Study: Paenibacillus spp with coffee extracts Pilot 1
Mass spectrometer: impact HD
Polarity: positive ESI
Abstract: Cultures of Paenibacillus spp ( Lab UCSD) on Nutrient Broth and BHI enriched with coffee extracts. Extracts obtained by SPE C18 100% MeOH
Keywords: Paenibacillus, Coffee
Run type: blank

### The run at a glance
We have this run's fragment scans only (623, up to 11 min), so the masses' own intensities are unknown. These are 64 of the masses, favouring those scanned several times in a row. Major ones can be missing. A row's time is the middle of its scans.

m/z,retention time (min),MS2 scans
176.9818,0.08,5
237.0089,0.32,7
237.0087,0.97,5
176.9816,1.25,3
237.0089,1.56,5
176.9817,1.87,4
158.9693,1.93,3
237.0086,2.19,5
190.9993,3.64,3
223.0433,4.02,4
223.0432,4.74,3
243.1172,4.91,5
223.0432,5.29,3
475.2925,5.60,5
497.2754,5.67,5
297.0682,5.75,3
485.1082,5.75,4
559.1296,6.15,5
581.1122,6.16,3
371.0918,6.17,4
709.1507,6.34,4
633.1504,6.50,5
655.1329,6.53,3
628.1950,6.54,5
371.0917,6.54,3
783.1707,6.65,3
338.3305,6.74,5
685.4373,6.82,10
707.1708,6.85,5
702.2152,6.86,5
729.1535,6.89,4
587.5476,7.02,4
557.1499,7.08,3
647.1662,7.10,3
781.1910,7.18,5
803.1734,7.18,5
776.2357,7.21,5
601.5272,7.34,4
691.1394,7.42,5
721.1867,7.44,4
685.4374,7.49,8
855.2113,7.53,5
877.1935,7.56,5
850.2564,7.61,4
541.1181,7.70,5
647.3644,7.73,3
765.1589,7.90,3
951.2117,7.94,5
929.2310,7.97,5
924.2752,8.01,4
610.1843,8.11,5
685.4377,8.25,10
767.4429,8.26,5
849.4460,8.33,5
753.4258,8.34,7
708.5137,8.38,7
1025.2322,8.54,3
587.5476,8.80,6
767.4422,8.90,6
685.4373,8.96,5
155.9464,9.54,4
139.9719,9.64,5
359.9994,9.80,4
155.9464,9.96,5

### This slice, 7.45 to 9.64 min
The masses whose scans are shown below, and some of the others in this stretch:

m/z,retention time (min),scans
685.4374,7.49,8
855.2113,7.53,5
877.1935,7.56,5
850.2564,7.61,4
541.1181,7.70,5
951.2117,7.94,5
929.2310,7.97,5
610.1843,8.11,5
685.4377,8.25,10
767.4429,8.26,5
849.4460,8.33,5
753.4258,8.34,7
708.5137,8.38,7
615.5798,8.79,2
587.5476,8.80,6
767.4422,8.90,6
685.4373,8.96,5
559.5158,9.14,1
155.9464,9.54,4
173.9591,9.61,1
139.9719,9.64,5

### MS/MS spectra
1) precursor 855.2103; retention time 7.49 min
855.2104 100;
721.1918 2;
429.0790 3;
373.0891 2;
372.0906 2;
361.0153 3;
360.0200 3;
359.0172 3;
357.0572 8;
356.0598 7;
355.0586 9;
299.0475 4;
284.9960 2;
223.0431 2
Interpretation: Ion formula probably C42H40NaO18+. A better scan would help confirm this.
Peak assignments: 223.0431 = C5H12NaO8+; 357.0572 = C16H14NaO8+; 361.0153 = C14H10NaO10+; 373.0891 = C17H18NaO8+; 429.0790 = C19H18NaO10+; 855.2104 = C42H40NaO18+ precursor

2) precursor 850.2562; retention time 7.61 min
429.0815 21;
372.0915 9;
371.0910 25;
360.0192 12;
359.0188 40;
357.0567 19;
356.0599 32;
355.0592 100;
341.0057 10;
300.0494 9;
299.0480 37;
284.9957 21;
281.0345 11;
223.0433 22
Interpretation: Ion formula probably C42H44NO18+. Another ion of the same compound would help confirm this.
Peak assignments: 284.9957 = C6H7NO12+•; 360.0192 = C12H10NO12+; 371.0910 = C23H15O5+; 429.0815 = C21H17O10+

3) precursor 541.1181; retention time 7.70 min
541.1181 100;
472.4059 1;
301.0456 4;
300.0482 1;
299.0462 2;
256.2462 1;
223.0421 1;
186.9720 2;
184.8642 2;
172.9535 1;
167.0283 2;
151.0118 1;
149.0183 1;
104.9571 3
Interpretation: Reads as inorganic or metal-containing ion. A better scan would help confirm this.

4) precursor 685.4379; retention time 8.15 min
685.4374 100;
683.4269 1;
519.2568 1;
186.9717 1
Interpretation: Ion formula probably C42H63NaO4P+. Another ion of the same compound would help confirm this.

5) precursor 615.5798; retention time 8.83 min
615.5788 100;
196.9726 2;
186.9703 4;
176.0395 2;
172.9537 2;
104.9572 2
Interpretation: Reads as inorganic or metal-containing ion.

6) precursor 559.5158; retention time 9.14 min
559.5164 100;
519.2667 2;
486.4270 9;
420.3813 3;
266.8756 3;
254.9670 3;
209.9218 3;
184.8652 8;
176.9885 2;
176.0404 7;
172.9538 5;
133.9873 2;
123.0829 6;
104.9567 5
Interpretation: Reads as inorganic or metal-containing ion. A better scan would help confirm this.

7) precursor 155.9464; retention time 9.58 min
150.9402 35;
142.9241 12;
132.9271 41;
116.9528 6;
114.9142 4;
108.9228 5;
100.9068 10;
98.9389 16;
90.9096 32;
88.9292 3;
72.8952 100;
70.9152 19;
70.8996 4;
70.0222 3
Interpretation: Reads as inorganic or metal-containing ion.

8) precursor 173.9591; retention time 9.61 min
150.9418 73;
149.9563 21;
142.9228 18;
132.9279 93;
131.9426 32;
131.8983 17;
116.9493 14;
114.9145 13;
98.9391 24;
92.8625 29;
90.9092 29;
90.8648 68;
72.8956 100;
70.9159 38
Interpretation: Reads as inorganic or metal-containing ion.

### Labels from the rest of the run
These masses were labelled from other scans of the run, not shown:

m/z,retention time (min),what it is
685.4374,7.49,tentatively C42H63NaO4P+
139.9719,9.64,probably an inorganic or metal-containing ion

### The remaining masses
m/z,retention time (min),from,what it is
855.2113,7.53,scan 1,tentatively C42H40NaO18+
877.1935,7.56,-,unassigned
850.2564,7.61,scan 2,tentatively C42H44NO18+
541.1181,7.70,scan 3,probably an inorganic or metal-containing ion
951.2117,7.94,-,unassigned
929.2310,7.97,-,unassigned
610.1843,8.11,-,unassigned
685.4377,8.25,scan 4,tentatively C42H63NaO4P+
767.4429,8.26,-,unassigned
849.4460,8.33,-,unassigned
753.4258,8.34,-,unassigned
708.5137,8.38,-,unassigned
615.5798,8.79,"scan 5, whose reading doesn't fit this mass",unassigned
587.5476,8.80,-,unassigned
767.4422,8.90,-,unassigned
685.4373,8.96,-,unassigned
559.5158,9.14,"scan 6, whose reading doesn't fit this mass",unassigned
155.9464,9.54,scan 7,probably an inorganic or metal-containing ion
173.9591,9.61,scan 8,probably an inorganic or metal-containing ion